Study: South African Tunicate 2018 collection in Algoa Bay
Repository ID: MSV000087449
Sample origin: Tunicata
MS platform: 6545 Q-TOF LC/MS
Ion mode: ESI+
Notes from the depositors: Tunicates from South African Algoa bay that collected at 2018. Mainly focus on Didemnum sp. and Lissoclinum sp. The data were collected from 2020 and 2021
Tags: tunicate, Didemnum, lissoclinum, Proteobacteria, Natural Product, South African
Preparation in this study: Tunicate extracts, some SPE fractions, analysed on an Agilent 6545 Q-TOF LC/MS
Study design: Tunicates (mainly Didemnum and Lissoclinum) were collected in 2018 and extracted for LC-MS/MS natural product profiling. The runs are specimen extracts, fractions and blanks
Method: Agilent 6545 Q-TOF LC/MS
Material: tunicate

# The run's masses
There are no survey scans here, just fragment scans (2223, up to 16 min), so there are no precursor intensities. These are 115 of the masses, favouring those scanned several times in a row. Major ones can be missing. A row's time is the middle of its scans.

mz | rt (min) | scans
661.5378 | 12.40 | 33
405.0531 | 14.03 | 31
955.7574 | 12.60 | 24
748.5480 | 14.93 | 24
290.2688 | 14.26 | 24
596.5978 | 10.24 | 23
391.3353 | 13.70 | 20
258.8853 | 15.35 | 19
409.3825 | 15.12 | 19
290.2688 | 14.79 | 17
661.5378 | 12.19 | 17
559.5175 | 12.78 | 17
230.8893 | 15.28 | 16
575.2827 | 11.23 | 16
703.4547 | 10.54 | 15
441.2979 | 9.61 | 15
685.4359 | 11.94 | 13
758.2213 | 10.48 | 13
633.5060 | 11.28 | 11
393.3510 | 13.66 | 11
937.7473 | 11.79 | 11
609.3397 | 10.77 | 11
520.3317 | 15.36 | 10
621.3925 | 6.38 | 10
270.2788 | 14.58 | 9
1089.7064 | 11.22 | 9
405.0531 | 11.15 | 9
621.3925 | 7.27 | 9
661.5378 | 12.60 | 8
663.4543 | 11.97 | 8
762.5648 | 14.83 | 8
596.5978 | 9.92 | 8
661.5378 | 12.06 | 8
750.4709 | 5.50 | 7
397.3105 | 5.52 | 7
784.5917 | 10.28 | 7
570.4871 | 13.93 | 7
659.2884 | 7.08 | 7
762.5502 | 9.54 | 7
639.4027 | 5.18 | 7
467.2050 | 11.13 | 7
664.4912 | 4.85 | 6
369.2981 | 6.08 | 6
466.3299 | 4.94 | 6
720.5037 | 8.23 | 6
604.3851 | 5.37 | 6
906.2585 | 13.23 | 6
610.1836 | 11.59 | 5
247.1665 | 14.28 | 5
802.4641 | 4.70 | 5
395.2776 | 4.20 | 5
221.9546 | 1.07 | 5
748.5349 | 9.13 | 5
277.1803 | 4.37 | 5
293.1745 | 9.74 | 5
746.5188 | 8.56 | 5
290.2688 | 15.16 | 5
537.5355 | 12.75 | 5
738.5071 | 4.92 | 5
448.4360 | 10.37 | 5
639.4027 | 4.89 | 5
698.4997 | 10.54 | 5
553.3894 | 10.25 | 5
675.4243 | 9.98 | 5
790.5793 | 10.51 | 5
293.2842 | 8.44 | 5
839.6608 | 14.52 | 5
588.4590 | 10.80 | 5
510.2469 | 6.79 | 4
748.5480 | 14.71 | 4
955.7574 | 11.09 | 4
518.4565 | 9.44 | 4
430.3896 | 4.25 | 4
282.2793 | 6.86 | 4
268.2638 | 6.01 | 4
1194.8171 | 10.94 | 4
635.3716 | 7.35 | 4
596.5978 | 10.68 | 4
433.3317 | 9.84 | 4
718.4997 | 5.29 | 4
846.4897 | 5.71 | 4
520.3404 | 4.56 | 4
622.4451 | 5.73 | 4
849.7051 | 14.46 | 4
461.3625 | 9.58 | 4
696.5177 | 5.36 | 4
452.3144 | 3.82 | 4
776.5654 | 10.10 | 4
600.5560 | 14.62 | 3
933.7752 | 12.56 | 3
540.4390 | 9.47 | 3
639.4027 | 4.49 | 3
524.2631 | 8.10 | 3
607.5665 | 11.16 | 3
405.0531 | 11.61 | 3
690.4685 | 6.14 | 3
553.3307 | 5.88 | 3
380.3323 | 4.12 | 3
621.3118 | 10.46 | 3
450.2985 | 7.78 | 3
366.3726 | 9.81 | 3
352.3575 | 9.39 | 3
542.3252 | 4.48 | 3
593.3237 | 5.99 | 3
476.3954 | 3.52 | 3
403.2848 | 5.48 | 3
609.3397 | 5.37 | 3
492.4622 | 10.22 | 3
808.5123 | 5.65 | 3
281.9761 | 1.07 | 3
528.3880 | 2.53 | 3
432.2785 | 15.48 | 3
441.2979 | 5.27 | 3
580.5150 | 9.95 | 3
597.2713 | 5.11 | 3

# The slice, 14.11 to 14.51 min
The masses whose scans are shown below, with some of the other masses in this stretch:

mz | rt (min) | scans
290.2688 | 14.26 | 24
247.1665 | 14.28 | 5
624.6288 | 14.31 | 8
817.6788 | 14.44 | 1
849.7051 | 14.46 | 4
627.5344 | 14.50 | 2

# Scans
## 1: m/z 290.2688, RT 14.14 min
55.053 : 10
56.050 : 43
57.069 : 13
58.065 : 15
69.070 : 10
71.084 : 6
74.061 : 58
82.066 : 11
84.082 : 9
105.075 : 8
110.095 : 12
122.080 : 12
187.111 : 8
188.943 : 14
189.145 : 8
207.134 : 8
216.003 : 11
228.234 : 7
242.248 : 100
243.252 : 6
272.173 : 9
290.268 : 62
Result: Composition C16H36NO3+; not identified further.
Peak assignments: 56.050 C3H6N+; 58.065 C3H8N+; 69.070 C5H9+; 74.061 C3H8NO+; 82.066 C5H8N+; 110.095 C7H12N+; 122.080 C4H12NO3+ loss of C12H24; 242.248 C15H32NO+ loss of CH4O2; 290.268 precursor

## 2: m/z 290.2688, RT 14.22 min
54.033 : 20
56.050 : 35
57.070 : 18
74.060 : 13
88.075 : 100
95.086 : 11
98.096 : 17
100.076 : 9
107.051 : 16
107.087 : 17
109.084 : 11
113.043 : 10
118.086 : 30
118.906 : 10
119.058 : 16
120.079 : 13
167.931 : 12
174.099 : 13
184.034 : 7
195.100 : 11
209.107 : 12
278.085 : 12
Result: Composition C16H36NO3+; not identified further.
Possible structures (probability): 16-hydroxypalmitic acid, O=C(O)CCCCCCCCCCCCCCCO as [M+NH4]+, p=0.24; hydroxyhexadecanoate, CCCCCCCCCCCCCCC(O)C(=O)O as [M+NH4]+, p=0.06; 7-hydroxyhexadecanoic acid, CCCCCCCCCC(O)CCCCCC(=O)O as [M+NH4]+, p=0.05; 9-hydroxyhexadecanoic acid, CCCCCCCC(O)CCCCCCCC(=O)O as [M+NH4]+, p=0.05; CCCCC(CC)COCC(O)CNCC(C)(C)CO as [M+H]+, p=0.05; something else, p=0.55
Peak assignments: 54.033 C3H4N+; 56.050 C3H6N+; 57.070 C4H9+; 74.060 C3H8NO+; 88.075 C4H10NO+; 95.086 C7H11+; 98.096 C6H12N+; 100.076 C5H10NO+; 118.086 C5H12NO2+ loss of C11H24O

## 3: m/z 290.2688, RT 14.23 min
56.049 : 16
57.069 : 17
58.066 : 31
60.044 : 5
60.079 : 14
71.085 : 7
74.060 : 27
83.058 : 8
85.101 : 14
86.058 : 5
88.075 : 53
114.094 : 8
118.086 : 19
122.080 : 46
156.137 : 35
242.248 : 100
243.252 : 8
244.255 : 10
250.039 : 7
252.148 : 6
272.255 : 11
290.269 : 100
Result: Composition C16H36NO3+; not identified further.
Peak assignments: 56.049 C3H6N+; 58.066 C3H8N+; 60.044 C2H6NO+; 71.085 C5H11+; 74.060 C3H8NO+; 85.101 C6H13+; 88.075 C4H10NO+; 118.086 C5H12NO2+ loss of C11H24O; 156.137 C9H18NO+; 242.248 C15H32NO+ loss of CH4O2; 290.269 precursor

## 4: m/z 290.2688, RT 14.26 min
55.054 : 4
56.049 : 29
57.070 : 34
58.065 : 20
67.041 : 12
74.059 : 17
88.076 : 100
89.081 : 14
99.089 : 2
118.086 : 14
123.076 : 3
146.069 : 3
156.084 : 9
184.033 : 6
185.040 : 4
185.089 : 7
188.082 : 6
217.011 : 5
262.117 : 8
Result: Composition C16H36NO3+; not identified further.
Peak assignments: 56.049 C3H6N+; 57.070 C4H9+; 58.065 C3H8N+; 74.059 C3H8NO+; 88.076 C4H10NO+; 118.086 C5H12NO2+ loss of C11H24O

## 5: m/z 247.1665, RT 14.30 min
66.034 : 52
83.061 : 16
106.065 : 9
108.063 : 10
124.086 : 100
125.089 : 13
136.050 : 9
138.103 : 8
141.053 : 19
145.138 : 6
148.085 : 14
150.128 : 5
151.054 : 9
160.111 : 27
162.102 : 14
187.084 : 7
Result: Composition C12H19N6+; not identified further.
Peak assignments: 66.034 C4H4N+ loss of C8H15N5; 83.061 C4H7N2+ loss of C8H12N4; 106.065 C7H8N+ loss of C5H11N5; 124.086 C6H10N3+ loss of C6H9N3; 138.103 C7H12N3+ loss of C5H7N3; 162.102 C9H12N3+ loss of C3H7N3

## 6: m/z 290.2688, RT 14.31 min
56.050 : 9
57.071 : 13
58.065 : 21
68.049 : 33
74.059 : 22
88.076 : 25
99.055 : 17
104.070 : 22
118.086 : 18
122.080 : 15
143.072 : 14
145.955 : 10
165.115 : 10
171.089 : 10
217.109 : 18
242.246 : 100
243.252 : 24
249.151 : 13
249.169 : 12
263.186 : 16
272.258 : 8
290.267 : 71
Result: Composition C16H36NO3+; not identified further.
Peak assignments: 56.050 C3H6N+; 58.065 C3H8N+; 68.049 C4H6N+; 88.076 C4H10NO+; 104.070 C4H10NO2+ loss of C12H26O; 118.086 C5H12NO2+ loss of C11H24O; 242.246 C15H32NO+ loss of CH4O2; 272.258 C16H34NO2+ loss of H2O; 290.267 precursor

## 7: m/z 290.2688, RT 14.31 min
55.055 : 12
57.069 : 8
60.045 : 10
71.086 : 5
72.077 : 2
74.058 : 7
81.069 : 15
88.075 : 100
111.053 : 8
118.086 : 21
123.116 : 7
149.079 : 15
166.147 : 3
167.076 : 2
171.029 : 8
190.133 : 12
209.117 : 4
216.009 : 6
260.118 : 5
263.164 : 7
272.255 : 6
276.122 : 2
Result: Ion formula probably C16H36NO3+.
Possible structures (probability): 2-[decyl-[2-(2-hydroxyethoxy)ethyl]amino]ethanol, CCCCCCCCCCN(CCO)CCOCCO as [M+H]+, p=0.09; 16-hydroxypalmitic acid, O=C(O)CCCCCCCCCCCCCCCO as [M+NH4]+, p=0.07; 1-[bis(2-hydroxyethyl)amino]dodecan-2-ol, CCCCCCCCCCC(O)CN(CCO)CCO as [M+H]+, p=0.07; something else, p=0.77
Peak assignments: 55.055 C4H7+; 57.069 C4H9+; 60.045 C2H6NO+; 71.086 C5H11+; 88.075 C4H10NO+; 118.086 C5H12NO2+ loss of C11H24O; 123.116 C9H15+

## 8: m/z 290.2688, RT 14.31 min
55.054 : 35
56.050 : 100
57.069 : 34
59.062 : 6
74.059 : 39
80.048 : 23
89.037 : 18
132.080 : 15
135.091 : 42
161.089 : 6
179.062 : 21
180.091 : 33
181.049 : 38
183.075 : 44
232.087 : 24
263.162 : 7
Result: Ion formula probably C16H36NO3+. This scan alone may not settle the call.

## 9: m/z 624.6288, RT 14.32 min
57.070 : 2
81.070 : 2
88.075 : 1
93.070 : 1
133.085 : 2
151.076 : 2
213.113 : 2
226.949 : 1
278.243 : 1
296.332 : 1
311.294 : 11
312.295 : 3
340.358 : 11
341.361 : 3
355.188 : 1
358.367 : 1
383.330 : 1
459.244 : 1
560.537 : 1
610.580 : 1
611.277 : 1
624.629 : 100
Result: [M+H]+ of C40H81NO3; a weak lead is 2-[2-hydroxyethyl(octadecyl)amino]ethyl octadecanoate, CCCCCCCCCCCCCCCCCCN(CCO)CCOC(=O)CCCCCCCCCCCCCCCCC or something close to it.
Peak assignments: 57.070 C4H9+; 81.070 C6H9+; 88.075 C4H10NO+; 93.070 C7H9+; 296.332 C20H42N+; 311.294 C20H39O2+; 340.358 C22H46NO+; 358.367 C22H48NO2+; 624.629 precursor

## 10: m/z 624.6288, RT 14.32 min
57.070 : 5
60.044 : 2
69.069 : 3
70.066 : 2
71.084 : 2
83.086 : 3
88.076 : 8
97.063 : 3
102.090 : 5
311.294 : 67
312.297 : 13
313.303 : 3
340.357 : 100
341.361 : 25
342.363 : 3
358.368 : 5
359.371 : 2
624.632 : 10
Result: Likely 2-[2-hydroxyethyl(octadecyl)amino]ethyl octadecanoate, CCCCCCCCCCCCCCCCCCN(CCO)CCOC(=O)CCCCCCCCCCCCCCCCC or a close isomer (C40H81NO3, [M+H]+). Likely class: Fatty Acyls.
Peak assignments: 57.070 C4H9+; 88.076 C4H10NO+; 311.294 C20H39O2+; 340.357 C22H46NO+; 358.368 C22H48NO2+; 624.632 precursor

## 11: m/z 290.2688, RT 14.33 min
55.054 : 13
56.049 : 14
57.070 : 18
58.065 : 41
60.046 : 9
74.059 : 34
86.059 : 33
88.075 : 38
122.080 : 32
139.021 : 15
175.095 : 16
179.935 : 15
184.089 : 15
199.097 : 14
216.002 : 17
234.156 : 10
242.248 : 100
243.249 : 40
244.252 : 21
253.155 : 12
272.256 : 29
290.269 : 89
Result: C16H36NO3+; most likely C16H35NO3 as [M+H]+. No structure assigned.

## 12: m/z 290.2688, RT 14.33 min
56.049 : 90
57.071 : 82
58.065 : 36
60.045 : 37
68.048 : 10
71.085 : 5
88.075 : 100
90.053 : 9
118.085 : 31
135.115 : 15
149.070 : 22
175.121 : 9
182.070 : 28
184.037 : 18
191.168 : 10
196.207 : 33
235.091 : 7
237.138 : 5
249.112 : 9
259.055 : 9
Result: Ion formula probably C16H36NO3+.

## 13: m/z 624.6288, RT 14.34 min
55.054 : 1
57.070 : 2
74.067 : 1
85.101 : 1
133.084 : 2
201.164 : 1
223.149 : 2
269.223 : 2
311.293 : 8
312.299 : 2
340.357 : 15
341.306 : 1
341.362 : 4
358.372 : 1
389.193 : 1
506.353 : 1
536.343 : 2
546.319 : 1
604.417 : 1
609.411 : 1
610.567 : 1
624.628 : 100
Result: [M+H]+ of C40H81NO3; a weak lead is 2-[2-hydroxyethyl(octadecyl)amino]ethyl octadecanoate, CCCCCCCCCCCCCCCCCCN(CCO)CCOC(=O)CCCCCCCCCCCCCCCCC or something close to it.
Peak assignments: 55.054 C4H7+; 57.070 C4H9+; 85.101 C6H13+; 201.164 C15H21+; 311.293 C20H39O2+; 340.357 C22H46NO+; 341.306 C21H41O3+; 624.628 precursor

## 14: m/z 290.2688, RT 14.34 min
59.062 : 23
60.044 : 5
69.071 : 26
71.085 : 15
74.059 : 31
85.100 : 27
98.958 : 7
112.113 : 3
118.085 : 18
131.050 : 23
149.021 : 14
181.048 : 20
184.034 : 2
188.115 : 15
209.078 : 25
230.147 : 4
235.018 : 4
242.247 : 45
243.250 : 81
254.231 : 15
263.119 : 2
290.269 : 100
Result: Composition C16H36NO3+; not identified further. This scan alone may not settle the call.

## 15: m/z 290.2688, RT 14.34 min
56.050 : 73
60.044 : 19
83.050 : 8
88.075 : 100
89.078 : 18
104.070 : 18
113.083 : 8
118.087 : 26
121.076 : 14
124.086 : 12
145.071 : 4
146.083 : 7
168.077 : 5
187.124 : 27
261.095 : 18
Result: Ion formula probably C16H36NO3+.
Possible structures (probability): 16-hydroxypalmitic acid, O=C(O)CCCCCCCCCCCCCCCO as [M+NH4]+, p=0.24; hexadecaneperoxoic acid, CCCCCCCCCCCCCCCC(=O)OO as [M+NH4]+, p=0.10; N,N-bis(2-hydroxyethyl)dodecan-1-amine oxide, CCCCCCCCCCCC[N+]([O-])(CCO)CCO as [M+H]+, p=0.04; something else, p=0.62
Peak assignments: 56.050 C3H6N+; 60.044 C2H6NO+; 83.050 C5H7O+; 88.075 C4H10NO+; 104.070 C4H10NO2+ loss of C12H26O; 118.087 C5H12NO2+ loss of C11H24O

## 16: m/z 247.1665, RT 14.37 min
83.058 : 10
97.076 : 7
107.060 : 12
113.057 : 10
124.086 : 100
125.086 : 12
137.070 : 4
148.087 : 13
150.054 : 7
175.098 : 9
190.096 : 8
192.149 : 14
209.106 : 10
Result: Composition C12H19N6+; not identified further.
Peak assignments: 97.076 C5H9N2+ loss of C7H10N4; 107.060 C6H7N2+ loss of C6H12N4; 124.086 C6H10N3+ loss of C6H9N3; 148.087 C8H10N3+ loss of C4H9N3; 175.098 C9H11N4+ loss of C3H8N2; 192.149 C11H18N3+ loss of CHN3

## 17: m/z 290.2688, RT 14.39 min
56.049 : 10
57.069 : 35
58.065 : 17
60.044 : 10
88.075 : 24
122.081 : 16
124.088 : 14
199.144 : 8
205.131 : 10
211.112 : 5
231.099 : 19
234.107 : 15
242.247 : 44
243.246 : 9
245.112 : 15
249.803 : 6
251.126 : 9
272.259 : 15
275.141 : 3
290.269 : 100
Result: C16H36NO3+; most likely C16H35NO3 as [M+H]+. No structure assigned.
Peak assignments: 56.049 C3H6N+; 57.069 C4H9+; 58.065 C3H8N+; 60.044 C2H6NO+; 88.075 C4H10NO+; 122.081 C4H12NO3+ loss of C12H24; 242.247 C15H32NO+ loss of CH4O2; 272.259 C16H34NO2+ loss of H2O; 290.269 precursor

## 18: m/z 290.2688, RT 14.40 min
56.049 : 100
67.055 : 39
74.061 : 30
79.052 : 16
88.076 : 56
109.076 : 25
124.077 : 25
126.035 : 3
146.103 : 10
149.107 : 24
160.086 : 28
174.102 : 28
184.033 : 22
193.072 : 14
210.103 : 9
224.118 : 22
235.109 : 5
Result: Ion formula probably C16H36NO3+.
Peak assignments: 56.049 C3H6N+; 67.055 C5H7+; 74.061 C3H8NO+; 88.076 C4H10NO+

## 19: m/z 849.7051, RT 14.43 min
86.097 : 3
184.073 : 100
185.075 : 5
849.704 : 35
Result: Composition C47H98N2O8P+; not identified further.

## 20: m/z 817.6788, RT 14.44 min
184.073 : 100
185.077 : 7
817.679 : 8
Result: Ion formula probably C46H94N2O7P+.

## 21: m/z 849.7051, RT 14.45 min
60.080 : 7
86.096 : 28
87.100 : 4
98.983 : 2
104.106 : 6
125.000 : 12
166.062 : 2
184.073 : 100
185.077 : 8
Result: Composition C47H98N2O8P+; not identified further.
Peak assignments: 60.080 C3H10N+; 86.096 C5H12N+; 104.106 C5H14NO+; 125.000 C2H6O4P+

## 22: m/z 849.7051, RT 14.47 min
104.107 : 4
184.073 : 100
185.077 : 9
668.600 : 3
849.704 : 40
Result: Composition C47H98N2O8P+; not identified further. This scan alone may not settle the call.

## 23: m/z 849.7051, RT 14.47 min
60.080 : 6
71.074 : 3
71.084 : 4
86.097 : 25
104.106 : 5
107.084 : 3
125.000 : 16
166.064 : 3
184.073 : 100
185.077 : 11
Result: Composition C47H98N2O8P+; not identified further.
Peak assignments: 60.080 C3H10N+; 86.097 C5H12N+; 125.000 C2H6O4P+

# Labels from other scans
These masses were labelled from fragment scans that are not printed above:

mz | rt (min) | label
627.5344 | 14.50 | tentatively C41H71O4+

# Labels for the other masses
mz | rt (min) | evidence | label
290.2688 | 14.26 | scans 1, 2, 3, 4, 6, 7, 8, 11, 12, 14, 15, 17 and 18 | probably C16H35NO3 [M+H]+
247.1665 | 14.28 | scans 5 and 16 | C12H19N6+
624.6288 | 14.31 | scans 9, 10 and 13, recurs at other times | likely 2-[2-hydroxyethyl(octadecyl)amino]ethyl octadecanoate or an isomer, C40H81NO3 [M+H]+, usually a lab contaminant (perhaps background, or a peak's tail)
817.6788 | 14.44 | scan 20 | tentatively C46H94N2O7P+
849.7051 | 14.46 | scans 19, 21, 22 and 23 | C47H98N2O8P+